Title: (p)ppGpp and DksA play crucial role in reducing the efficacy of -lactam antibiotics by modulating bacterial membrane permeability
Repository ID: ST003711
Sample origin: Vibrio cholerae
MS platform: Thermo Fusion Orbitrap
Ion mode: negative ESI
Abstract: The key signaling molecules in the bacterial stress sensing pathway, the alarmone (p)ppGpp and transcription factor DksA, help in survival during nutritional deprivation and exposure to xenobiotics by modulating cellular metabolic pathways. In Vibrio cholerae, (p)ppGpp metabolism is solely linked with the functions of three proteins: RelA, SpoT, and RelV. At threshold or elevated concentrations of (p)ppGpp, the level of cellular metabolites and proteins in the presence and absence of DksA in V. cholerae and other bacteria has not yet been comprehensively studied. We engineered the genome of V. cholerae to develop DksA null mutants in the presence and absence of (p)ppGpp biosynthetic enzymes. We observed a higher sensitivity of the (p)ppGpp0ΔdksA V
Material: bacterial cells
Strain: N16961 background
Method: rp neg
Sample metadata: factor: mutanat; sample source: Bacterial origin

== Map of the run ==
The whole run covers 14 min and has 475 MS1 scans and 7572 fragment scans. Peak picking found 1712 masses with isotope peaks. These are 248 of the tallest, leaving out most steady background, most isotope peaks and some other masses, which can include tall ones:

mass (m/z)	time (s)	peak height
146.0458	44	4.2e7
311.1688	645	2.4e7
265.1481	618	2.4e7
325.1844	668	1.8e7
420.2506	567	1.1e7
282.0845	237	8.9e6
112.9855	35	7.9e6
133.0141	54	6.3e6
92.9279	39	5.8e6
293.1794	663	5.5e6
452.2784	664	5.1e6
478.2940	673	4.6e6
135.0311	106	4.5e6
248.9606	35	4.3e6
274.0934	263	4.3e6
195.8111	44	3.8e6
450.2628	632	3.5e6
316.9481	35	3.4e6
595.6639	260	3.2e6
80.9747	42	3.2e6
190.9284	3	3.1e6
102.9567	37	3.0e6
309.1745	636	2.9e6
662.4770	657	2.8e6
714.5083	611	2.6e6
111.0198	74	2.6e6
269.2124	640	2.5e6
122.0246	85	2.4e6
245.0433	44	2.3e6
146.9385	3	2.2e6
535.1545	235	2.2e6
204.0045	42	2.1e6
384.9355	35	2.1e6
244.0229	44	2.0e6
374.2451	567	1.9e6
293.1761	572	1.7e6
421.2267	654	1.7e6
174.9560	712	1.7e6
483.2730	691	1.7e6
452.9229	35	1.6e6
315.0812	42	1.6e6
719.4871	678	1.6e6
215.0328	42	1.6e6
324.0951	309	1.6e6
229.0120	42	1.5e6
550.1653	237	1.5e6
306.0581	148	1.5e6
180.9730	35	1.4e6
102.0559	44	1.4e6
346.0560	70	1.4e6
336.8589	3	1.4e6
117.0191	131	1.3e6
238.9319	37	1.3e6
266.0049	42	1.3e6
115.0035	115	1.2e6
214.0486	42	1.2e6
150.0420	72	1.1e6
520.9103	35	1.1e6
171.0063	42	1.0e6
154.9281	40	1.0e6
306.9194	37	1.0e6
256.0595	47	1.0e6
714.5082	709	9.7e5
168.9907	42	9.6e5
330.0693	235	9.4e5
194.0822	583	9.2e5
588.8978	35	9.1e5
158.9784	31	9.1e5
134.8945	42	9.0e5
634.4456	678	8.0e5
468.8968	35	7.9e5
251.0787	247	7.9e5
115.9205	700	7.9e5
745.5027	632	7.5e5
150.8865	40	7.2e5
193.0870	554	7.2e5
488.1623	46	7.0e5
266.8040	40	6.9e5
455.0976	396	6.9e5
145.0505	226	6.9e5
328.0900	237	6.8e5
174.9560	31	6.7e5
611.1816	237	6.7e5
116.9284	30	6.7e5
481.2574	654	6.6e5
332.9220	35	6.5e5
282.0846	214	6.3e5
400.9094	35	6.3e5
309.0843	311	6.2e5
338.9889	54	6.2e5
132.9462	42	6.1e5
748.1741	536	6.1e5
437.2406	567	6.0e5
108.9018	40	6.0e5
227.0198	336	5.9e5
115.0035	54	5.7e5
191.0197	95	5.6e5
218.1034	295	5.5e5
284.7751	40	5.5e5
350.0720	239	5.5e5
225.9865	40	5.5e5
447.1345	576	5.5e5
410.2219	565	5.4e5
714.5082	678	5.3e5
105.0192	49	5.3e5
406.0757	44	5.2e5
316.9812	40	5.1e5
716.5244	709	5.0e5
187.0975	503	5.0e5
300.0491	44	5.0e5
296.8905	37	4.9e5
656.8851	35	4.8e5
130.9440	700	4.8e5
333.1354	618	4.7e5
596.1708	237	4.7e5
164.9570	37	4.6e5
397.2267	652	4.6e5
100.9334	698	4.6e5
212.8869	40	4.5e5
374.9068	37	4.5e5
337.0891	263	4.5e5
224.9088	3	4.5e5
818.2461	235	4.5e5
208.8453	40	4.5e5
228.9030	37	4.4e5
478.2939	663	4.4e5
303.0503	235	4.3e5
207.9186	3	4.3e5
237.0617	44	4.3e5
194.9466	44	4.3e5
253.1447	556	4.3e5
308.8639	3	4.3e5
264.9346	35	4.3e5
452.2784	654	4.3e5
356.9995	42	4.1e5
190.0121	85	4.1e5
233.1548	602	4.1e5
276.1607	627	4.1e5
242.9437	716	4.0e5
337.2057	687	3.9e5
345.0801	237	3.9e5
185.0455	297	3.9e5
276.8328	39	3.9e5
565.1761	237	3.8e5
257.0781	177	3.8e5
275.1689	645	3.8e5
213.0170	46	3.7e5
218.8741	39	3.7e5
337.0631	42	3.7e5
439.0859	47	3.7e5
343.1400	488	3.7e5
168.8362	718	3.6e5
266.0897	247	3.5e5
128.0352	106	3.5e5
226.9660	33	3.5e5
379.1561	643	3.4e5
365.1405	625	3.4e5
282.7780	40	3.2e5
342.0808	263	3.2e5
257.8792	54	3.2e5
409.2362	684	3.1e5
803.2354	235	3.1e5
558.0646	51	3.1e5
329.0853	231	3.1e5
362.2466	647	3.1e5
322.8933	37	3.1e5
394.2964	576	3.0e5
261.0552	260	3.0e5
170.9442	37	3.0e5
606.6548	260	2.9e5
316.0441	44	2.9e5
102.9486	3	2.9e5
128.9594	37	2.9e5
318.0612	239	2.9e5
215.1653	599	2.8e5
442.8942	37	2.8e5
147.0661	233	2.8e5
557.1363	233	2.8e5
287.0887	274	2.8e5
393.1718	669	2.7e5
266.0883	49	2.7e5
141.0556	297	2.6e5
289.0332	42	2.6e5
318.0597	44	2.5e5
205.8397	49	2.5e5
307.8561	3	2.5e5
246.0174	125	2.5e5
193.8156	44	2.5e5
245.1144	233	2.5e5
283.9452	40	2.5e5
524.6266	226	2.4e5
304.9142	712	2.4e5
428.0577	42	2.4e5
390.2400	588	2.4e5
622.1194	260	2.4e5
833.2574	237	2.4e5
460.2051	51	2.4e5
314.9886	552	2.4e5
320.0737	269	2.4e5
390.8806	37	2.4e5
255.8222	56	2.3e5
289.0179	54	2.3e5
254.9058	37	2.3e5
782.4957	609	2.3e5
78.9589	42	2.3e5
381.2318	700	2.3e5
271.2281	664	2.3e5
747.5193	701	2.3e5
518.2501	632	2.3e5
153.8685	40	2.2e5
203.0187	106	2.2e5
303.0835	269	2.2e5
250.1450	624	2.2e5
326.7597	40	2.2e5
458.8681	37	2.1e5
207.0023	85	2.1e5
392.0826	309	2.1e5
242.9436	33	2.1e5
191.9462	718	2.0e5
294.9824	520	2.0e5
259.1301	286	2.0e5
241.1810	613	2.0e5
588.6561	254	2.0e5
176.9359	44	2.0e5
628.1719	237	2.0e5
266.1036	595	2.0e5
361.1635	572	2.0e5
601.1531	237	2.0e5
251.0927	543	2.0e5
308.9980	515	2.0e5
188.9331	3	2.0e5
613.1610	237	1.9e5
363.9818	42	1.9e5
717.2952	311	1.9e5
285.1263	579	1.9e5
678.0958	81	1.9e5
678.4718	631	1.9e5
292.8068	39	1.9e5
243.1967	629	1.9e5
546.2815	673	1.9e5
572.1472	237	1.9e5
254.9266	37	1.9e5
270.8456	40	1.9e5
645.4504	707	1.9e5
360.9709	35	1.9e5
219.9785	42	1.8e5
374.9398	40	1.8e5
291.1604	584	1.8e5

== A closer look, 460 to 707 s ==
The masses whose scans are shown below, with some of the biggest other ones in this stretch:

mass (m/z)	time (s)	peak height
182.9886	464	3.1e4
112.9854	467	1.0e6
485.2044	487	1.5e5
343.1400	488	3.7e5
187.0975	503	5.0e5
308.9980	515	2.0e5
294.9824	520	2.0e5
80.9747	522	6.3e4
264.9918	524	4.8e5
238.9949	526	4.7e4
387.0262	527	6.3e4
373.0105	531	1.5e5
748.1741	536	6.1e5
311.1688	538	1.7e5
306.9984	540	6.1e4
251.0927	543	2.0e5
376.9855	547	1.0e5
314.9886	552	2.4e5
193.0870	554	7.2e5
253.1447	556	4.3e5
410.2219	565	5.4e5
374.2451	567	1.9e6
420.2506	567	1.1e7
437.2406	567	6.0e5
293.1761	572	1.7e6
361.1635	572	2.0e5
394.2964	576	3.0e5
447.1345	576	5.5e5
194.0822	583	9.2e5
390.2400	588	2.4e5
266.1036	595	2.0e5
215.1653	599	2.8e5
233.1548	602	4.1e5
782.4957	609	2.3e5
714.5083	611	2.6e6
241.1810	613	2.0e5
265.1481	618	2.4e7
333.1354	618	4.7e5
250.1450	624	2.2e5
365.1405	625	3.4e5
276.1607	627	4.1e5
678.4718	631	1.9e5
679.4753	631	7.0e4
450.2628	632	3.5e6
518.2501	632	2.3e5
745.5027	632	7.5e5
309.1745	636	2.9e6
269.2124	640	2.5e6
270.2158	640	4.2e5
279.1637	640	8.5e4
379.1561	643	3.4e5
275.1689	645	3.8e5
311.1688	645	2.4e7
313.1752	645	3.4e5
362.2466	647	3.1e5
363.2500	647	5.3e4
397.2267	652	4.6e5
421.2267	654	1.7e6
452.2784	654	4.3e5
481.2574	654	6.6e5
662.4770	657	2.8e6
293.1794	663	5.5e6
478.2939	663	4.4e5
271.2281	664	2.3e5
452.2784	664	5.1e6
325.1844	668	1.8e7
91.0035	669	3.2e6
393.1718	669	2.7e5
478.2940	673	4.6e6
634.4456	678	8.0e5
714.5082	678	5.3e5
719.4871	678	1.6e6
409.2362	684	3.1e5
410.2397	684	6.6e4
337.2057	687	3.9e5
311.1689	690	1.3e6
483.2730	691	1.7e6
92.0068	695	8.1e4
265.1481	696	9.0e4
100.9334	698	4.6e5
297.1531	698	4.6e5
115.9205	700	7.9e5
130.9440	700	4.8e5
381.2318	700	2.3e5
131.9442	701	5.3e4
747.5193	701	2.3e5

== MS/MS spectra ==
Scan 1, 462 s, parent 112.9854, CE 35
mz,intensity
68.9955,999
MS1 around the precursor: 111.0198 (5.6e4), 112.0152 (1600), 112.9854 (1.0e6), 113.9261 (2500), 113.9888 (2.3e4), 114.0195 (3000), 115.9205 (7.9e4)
Composition C2F3O2-; not identified further. Class: Carboxylic acids and derivatives. Possibly formed in the source.
Peaks: m/z 68.9955 CF3- (loss of CO2)

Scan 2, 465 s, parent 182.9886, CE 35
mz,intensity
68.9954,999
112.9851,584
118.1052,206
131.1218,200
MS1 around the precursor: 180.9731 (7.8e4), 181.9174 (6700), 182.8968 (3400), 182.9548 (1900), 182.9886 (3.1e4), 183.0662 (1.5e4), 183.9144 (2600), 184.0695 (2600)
Composition C3HF6O2-; not identified further.
Peaks: m/z 112.9851 C2F3O2- (loss of CHF3) | m/z 68.9954 CF3- (loss of C2HF3O2)

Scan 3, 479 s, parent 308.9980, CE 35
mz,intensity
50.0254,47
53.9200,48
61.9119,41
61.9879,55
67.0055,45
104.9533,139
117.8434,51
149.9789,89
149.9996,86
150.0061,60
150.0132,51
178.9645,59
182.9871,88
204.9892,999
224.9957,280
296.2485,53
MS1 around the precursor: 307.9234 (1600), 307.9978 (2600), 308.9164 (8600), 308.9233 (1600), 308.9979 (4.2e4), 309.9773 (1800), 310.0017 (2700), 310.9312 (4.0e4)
Likely formula C6H5F7O2 ([M-H+HCOONa]-, ion C7H5F7NaO4-). Another ion of the same compound would help confirm this.
Peaks: m/z 224.9957 C6H3F5NaO2- (loss of CH2F2O2) | m/z 182.9871 C6F5O-

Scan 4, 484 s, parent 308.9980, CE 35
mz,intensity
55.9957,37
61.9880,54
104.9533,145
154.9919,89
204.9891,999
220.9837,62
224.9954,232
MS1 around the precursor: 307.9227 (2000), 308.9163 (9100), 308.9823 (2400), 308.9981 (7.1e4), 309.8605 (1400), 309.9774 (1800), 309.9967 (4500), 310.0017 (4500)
Likely formula C6H5F7O2 ([M-H+HCOONa]-, ion C7H5F7NaO4-). Another ion of the same compound would help confirm this.
Peaks: m/z 224.9954 C6H3F5NaO2- (loss of CH2F2O2)

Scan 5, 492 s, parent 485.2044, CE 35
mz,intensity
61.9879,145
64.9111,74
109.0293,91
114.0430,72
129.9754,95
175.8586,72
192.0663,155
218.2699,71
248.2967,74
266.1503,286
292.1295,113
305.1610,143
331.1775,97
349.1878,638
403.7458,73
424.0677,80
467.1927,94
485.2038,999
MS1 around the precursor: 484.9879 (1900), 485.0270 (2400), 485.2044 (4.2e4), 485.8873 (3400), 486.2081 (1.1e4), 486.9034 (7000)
Composition C24H29N4O7-; not identified further. Class: Benzene and substituted derivatives.
Peaks: m/z 485.2038 C24H29N4O7- precursor | m/z 467.1927 C24H27N4O6- (loss of H2O) | m/z 349.1878 C17H25N4O4- (loss of C7H4O3) | m/z 331.1775 C17H23N4O3- (loss of C7H6O4) | m/z 292.1295 C14H18N3O4- (loss of C10H11NO3) | m/z 266.1503 C13H20N3O3- | m/z 192.0663 C10H10NO3- | m/z 109.0293 C6H5O2-

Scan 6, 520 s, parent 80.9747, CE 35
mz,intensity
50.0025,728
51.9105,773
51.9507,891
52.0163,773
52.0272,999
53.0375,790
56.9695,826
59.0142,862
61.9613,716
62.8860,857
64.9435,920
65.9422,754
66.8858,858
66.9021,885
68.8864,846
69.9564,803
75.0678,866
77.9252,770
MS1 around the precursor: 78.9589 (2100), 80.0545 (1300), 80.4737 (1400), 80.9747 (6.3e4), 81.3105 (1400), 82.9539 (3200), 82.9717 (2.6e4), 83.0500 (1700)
Reads as inorganic or metal-containing ion.

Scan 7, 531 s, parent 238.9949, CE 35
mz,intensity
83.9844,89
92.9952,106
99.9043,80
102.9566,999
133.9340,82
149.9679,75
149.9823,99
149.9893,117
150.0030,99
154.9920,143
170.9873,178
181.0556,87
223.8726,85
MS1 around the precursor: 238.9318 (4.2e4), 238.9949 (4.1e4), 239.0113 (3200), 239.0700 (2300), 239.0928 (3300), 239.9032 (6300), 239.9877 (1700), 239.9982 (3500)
Reads as inorganic or metal-containing ion. The spectrum may be mixed.

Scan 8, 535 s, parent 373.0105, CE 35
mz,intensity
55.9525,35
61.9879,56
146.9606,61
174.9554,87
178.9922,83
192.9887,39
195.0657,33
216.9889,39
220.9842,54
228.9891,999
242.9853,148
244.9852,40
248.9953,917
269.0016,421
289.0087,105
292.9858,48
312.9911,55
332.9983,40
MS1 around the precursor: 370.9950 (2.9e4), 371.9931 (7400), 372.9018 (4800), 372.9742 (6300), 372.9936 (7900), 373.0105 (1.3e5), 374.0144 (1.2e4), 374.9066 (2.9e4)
Reads as metal adduct ion.

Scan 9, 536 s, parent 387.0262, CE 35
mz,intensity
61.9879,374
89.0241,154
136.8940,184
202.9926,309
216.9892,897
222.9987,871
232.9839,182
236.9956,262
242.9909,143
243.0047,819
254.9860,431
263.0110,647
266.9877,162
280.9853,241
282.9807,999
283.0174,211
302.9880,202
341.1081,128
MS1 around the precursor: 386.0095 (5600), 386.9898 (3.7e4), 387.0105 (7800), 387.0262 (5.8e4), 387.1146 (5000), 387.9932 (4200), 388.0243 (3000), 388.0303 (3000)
Unknown.

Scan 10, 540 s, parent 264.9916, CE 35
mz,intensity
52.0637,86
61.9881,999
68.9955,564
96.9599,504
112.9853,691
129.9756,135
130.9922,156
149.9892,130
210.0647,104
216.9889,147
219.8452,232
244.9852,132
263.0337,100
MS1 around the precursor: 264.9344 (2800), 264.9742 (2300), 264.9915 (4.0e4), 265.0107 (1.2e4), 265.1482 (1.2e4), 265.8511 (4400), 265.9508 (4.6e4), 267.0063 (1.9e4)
Mass differences fit HF to 244.9852, CH4S to 216.9889.

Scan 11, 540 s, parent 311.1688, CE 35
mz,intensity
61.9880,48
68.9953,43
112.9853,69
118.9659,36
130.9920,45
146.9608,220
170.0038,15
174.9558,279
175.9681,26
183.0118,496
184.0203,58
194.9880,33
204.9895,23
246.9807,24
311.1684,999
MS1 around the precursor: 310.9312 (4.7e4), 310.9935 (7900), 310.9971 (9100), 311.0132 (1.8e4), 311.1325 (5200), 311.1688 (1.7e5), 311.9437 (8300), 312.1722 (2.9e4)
Best ion formula, uncertain: C17H27O3S-. The call may need more than this one scan.

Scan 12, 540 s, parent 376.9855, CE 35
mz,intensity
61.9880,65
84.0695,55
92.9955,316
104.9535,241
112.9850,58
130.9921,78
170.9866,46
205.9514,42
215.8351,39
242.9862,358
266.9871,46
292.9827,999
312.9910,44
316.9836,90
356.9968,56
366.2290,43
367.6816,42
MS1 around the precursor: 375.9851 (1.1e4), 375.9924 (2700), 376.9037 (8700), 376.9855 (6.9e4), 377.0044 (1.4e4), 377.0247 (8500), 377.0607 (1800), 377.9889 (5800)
Reads as inorganic or metal-containing ion.

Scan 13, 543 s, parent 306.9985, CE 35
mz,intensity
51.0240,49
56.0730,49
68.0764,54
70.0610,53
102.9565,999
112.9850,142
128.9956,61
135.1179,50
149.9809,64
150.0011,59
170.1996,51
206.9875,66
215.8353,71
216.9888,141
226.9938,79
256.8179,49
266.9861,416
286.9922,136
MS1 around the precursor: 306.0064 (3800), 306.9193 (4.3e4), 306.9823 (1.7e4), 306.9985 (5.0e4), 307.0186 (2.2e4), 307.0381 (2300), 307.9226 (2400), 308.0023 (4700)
Not annotated. The spectrum may be mixed.

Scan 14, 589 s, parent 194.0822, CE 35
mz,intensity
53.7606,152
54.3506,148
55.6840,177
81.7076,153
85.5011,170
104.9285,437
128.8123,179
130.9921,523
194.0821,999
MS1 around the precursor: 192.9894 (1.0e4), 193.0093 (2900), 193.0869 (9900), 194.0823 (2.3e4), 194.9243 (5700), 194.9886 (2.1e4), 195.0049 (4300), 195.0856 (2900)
Composition C10H12NO3-; not identified further. This scan alone may not settle the call. Much of the strong signal is not assigned to this ion.

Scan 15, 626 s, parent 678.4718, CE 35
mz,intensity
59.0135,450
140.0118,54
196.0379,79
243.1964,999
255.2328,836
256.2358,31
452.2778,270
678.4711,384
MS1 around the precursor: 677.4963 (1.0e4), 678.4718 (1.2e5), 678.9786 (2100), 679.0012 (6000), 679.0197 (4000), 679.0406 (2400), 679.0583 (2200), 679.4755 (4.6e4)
A weak lead: PE 30:0;O, C35H70NO9P, [M-H]-.
Peaks: m/z 678.4711 C35H69NO9P- precursor | m/z 452.2778 C21H43NO7P- | m/z 255.2328 C16H31O2- | m/z 243.1964 C14H27O3- | m/z 196.0379 C5H11NO5P- | m/z 140.0118 C2H7NO4P- | m/z 59.0135 C2H3O2-

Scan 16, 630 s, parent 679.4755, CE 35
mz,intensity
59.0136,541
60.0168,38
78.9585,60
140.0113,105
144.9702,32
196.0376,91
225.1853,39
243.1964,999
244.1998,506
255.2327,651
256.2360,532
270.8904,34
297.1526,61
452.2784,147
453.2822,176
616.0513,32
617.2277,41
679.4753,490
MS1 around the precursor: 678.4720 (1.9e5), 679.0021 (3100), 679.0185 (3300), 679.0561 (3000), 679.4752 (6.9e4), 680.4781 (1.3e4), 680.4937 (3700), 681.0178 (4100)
A weak lead: PE 30:0;O, C35H70NO9P, [M-H]-. What was isolated is the M+1 isotope of that ion.

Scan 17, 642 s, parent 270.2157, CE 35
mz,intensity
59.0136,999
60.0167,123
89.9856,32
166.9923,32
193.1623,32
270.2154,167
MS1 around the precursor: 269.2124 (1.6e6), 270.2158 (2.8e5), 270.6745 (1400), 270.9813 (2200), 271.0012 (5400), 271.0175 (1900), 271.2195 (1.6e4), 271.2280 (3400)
Composition C16H29O3-; not identified further. What was isolated is the M+1 isotope of that ion.

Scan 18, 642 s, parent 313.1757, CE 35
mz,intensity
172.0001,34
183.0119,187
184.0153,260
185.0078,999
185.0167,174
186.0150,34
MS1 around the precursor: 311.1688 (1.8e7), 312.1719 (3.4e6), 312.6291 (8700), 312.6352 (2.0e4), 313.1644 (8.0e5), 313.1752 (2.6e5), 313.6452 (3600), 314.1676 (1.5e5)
Best ion formula, uncertain: C17H27O3S-. What was isolated is the M+2 isotope of that ion. The spectrum may be mixed.

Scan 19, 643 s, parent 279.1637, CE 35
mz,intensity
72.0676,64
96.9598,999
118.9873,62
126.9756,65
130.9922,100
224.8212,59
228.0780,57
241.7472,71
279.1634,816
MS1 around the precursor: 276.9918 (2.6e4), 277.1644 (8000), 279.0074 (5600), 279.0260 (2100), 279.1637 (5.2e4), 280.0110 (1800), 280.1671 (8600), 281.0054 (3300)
Best ion formula, uncertain: C13H27O4S-. This scan alone may not settle the call.
Peaks: m/z 279.1634 C13H27O4S- precursor | m/z 96.9598 HO4S- (loss of C13H26)

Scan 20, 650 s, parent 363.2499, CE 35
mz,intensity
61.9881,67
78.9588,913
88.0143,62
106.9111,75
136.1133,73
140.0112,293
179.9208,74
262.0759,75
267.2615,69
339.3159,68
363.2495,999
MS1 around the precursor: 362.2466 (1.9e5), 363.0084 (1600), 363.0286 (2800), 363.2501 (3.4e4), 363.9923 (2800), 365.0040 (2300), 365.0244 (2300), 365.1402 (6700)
Composition C18H37NO4P-; not identified further. What was isolated is the M+1 isotope of that ion.

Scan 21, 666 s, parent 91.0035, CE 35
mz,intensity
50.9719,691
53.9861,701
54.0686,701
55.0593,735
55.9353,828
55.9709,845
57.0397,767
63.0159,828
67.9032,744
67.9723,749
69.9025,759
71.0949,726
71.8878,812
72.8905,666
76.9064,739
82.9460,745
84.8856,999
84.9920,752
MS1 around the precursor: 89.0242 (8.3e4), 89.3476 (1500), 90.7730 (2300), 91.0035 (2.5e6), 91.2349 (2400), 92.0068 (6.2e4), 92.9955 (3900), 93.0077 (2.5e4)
Reads as inorganic or metal-containing ion.

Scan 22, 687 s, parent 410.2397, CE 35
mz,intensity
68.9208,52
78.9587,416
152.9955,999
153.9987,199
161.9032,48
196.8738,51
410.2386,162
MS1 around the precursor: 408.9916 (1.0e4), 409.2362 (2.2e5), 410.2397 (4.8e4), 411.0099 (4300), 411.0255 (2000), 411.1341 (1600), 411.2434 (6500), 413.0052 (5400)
Probably LPA 16:0, C19H39O7P, as [M-H]-. What was isolated is the M+1 isotope of that ion.

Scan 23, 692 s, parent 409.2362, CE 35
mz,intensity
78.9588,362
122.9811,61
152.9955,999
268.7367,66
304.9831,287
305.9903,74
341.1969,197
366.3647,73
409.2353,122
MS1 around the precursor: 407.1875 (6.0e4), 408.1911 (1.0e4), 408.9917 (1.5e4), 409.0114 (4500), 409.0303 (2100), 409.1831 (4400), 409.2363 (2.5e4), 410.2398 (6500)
Composition C19H38O7P-; not identified further. Class: Glycerophospholipids. Possibly formed in the source.
Peaks: m/z 409.2353 C19H38O7P- precursor | m/z 152.9955 C3H6O5P- | m/z 78.9588 O3P-

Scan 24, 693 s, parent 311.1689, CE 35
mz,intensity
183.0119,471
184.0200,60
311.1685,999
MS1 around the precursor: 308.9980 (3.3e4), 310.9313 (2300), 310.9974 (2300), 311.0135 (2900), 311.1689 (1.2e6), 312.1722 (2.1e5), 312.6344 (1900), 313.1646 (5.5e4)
Likely formula C17H28O3S ([M-H]-, ion C17H27O3S-).
Structure candidates for C17H28O3S [M-H]-, most likely first: 4-undecan-3-ylbenzenesulfonic acid, CCCCCCCCC(CC)c1ccc(S(=O)(=O)O)cc1 (0.13) | 4-undecan-6-ylbenzenesulfonic acid, CCCCCC(CCCCC)c1ccc(S(=O)(=O)O)cc1 (0.11) | C11-LAS, CCCCCCC(CCCC)c1ccc(S(=O)(=O)O)cc1 (0.07) | 4-undecan-2-ylbenzenesulfonic acid, CCCCCCCCCC(C)c1ccc(S(=O)(=O)O)cc1 (0.07) | other (0.62)
Peaks: m/z 311.1685 C17H27O3S- precursor | m/z 184.0200 C8H8O3S-• | m/z 183.0119 C8H7O3S- (loss of C9H20)

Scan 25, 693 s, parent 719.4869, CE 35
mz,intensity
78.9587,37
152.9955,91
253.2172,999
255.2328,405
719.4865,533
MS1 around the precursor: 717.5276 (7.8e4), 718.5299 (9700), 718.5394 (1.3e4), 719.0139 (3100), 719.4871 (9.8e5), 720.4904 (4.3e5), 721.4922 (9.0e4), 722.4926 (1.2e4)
PG 16:0_16:1, C38H73O10P, [M-H]-; phosphatidylglycerol (or its isomer BMP) by its class-specific fragments.
Peaks: m/z 719.4865 C38H72O10P- precursor | m/z 255.2328 C16H31O2- | m/z 253.2172 C16H29O2- | m/z 152.9955 C3H6O5P-

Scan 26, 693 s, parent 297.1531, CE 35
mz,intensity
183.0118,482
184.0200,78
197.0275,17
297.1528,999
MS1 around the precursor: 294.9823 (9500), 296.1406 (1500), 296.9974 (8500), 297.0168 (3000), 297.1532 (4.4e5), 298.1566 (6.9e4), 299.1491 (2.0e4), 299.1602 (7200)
Likely formula C16H26O3S ([M-H]-, ion C16H25O3S-). Class: Benzene and substituted derivatives.
Structure candidates for C16H26O3S [M-H]-, most likely first: 4-decan-3-ylbenzenesulfonic acid, CCCCCCCC(CC)c1ccc(S(=O)(=O)O)cc1 (0.19) | 4-decan-2-ylbenzenesulfonic acid, CCCCCCCCC(C)c1ccc(S(=O)(=O)O)cc1 (0.07) | 4-decylbenzenesulfonic acid, CCCCCCCCCCc1ccc(S(=O)(=O)O)cc1 (0.05) | 4-decan-5-ylbenzenesulfonic acid, CCCCCC(CCCC)c1ccc(S(=O)(=O)O)cc1 (0.04) | C10-LAS, CCCCCCC(CCC)c1ccc(S(=O)(=O)O)cc1 (0.04) | other (0.61)
Peaks: m/z 297.1528 C16H25O3S- precursor | m/z 184.0200 C8H8O3S-• | m/z 183.0118 C8H7O3S- (loss of C8H18)

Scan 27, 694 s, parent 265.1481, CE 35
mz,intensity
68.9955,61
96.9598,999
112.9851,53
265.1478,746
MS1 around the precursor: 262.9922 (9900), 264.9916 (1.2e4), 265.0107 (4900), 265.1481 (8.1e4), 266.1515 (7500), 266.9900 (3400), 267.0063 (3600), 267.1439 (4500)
Dodecyl sulfate, CCCCCCCCCCCCOS(=O)(=O)O or a close isomer (C12H26O4S, [M-H]-). Class: Organic sulfuric acids and derivatives.
Peaks: m/z 265.1478 C12H25O4S- precursor | m/z 96.9598 HO4S- (loss of C12H24)

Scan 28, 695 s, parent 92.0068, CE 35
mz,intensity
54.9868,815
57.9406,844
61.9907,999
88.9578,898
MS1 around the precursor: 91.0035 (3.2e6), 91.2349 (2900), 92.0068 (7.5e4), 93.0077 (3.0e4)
Reads as inorganic or metal-containing ion.

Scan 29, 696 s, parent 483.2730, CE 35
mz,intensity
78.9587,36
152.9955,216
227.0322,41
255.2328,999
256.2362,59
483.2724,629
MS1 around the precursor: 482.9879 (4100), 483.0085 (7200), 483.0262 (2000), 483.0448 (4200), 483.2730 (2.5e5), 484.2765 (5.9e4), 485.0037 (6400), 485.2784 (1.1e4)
LPG 16:0, C22H45O9P, [M-H]-; lysophosphatidylglycerol by its class-specific fragments.
Peaks: m/z 483.2724 C22H44O9P- precursor | m/z 255.2328 C16H31O2- | m/z 227.0322 C6H12O7P- | m/z 152.9955 C3H6O5P-

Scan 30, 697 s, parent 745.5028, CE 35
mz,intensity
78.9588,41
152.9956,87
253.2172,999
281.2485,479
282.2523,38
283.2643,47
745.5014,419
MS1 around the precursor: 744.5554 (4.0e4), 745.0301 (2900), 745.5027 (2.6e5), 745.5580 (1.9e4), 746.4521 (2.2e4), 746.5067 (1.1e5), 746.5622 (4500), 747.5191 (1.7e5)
Fragments are those of a phosphatidylglycerol (or its isomer BMP). Mass fits PG 16:1_18:1, C40H75O10P, as [M-H]-.
Peaks: m/z 745.5014 C40H74O10P- precursor | m/z 283.2643 C18H35O2- | m/z 281.2485 C18H33O2- | m/z 253.2172 C16H29O2- | m/z 152.9956 C3H6O5P- | m/z 78.9588 O3P-

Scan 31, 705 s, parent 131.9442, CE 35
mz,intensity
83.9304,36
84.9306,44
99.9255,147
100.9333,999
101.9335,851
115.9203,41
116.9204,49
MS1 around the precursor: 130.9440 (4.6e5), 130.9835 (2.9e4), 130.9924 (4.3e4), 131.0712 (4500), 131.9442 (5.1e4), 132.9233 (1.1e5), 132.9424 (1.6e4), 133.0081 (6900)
Reads as inorganic or metal-containing ion.

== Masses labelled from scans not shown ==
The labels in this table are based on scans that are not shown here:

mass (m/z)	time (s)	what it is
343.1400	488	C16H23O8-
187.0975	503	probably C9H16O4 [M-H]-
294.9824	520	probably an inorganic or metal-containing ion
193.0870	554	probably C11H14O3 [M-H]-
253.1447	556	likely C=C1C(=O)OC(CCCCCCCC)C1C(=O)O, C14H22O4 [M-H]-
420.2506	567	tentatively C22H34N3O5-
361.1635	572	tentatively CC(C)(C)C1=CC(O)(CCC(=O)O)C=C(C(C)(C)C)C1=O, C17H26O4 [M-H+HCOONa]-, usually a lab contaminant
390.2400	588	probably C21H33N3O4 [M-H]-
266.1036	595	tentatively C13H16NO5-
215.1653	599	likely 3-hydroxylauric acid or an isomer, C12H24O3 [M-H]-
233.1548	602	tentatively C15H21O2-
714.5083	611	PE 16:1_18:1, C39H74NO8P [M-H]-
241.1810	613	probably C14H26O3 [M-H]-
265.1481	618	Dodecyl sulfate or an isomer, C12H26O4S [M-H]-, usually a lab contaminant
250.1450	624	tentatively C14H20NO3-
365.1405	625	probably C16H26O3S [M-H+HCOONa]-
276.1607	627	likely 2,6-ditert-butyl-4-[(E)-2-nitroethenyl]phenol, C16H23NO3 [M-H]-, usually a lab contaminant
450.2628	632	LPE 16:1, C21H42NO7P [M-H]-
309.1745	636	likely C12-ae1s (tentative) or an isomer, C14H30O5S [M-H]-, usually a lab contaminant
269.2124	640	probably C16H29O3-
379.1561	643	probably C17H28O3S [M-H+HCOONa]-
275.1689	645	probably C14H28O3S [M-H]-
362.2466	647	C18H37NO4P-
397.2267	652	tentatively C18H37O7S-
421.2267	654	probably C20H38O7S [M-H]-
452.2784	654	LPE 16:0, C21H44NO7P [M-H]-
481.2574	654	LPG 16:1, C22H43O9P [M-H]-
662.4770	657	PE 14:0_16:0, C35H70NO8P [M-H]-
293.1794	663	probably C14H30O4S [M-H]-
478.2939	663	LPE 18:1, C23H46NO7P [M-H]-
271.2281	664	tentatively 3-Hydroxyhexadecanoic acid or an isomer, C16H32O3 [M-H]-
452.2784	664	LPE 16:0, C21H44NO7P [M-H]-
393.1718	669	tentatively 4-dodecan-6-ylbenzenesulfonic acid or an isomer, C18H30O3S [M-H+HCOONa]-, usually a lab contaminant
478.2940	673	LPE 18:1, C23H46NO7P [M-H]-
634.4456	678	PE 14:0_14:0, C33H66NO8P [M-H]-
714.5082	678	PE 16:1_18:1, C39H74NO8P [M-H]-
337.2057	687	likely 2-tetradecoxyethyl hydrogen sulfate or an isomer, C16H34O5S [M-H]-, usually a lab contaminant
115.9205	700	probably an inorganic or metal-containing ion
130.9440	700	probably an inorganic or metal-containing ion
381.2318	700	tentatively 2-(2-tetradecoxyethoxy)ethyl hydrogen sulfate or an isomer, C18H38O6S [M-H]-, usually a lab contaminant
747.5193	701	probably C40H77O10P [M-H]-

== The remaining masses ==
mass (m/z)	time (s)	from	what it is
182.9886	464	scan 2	C3HF6O2-
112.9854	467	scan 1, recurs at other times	C2F3O2- (perhaps background, or a peak's tail)
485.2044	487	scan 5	C24H29N4O7-
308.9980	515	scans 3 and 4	probably C6H5F7O2 [M-H+HCOONa]-
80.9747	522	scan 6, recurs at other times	probably an inorganic or metal-containing ion (perhaps background, or a peak's tail)
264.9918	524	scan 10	unknown
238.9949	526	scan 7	probably an inorganic or metal-containing ion
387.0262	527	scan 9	unknown
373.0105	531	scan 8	probably a metal adduct ion
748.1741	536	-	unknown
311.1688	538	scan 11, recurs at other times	tentatively C17H27O3S- (perhaps background, or a peak's tail)
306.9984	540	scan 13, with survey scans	probably an isotope peak of 305.0030
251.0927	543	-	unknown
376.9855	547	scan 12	probably an inorganic or metal-containing ion
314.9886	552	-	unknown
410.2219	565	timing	probably [M+Cl]- of the molecule that gives 420.2506 (tentatively C21H33N3O3)
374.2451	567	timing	probably [M-H]- of the molecule that gives 420.2506 (tentatively C21H33N3O3)
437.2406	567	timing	probably [M+NO3]- of the molecule that gives 420.2506 (tentatively C21H33N3O3)
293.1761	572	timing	probably [M-H]- of the molecule that gives 361.1635 (tentatively CC(C)(C)C1=CC(O)(CCC(=O)O)C=C(C(C)(C)C)C1=O), usually a lab contaminant
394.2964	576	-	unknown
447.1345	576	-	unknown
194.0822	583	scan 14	probably C10H12NO3- (the spectrum may be mixed)
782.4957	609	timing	probably [M-H+HCOONa]- of the molecule that gives 714.5083 (PE 16:1_18:1)
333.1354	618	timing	probably [M-H+HCOONa]- of the molecule that gives 265.1481 (Dodecyl sulfate or an isomer), usually a lab contaminant
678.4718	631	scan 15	tentatively PE 30:0;O, C35H70NO9P [M-H]-
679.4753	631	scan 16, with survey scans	probably an isotope peak of 678.4718
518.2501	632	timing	probably [M-H+HCOONa]- of the molecule that gives 450.2628 (LPE 16:1)
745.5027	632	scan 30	PG 16:1_18:1 or its isomer BMP, C40H75O10P [M-H]-
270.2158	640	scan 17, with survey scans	probably an isotope peak of 269.2124
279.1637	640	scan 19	tentatively C13H27O4S-
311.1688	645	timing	probably [M-H]- of the molecule that gives 379.1561 (C17H28O3S)
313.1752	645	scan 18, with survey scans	probably an isotope peak of 311.1688
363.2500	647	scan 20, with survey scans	probably an isotope peak of 362.2466
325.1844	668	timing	probably [M-H]- of the molecule that gives 393.1718 (tentatively 4-dodecan-6-ylbenzenesulfonic acid or an isomer), usually a lab contaminant
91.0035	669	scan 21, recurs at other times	probably an inorganic or metal-containing ion (perhaps background, or a peak's tail)
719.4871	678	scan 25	PG 16:0_16:1 or its isomer BMP, C38H73O10P [M-H]-
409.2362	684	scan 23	C19H38O7P-
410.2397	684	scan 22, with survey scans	probably an isotope peak of 409.2362
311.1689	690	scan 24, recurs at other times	probably C17H28O3S [M-H]- (perhaps background, or a peak's tail)
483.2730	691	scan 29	LPG 16:0, C22H45O9P [M-H]-
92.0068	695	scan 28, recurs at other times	probably an inorganic or metal-containing ion (perhaps background, or a peak's tail)
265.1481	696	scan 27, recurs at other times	Dodecyl sulfate or an isomer, C12H26O4S [M-H]-, usually a lab contaminant (perhaps background, or a peak's tail)
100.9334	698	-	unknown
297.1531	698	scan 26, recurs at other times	probably C16H26O3S [M-H]- (perhaps background, or a peak's tail)
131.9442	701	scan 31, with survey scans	probably an isotope peak of 130.9440

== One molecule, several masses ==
- At 567 s, 4 masses probably come from one molecule, C21H33N3O3: 420.2506 [M+HCOO]-, 374.2451 [M-H]-, 410.2219 [M+Cl]- and 437.2406 [M+NO3]-.
- At 572 s, 2 masses probably come from one molecule, tentatively CC(C)(C)C1=CC(O)(CCC(=O)O)C=C(C(C)(C)C)C1=O (C17H26O4), usually a lab contaminant: 361.1635 [M-H+HCOONa]- and 293.1761 [M-H]-.
- At 611 s, 2 masses probably come from one molecule, PE 16:1_18:1 (C39H74NO8P): 714.5083 [M-H]- and 782.4957 [M-H+HCOONa]-.
- At 618 s, 2 masses probably come from one molecule, Dodecyl sulfate or an isomer (C12H26O4S), usually a lab contaminant: 265.1481 [M-H]- and 333.1354 [M-H+HCOONa]-.
- At 632 s, 2 masses probably come from one molecule, LPE 16:1 (C21H42NO7P): 450.2628 [M-H]- and 518.2501 [M-H+HCOONa]-.
- At 643 s, 2 masses probably come from one molecule, C17H28O3S: 379.1561 [M-H+HCOONa]- and 311.1688 [M-H]-.
- At 669 s, 2 masses probably come from one molecule, tentatively 4-dodecan-6-ylbenzenesulfonic acid or an isomer (C18H30O3S), usually a lab contaminant: 393.1718 [M-H+HCOONa]- and 325.1844 [M-H]-.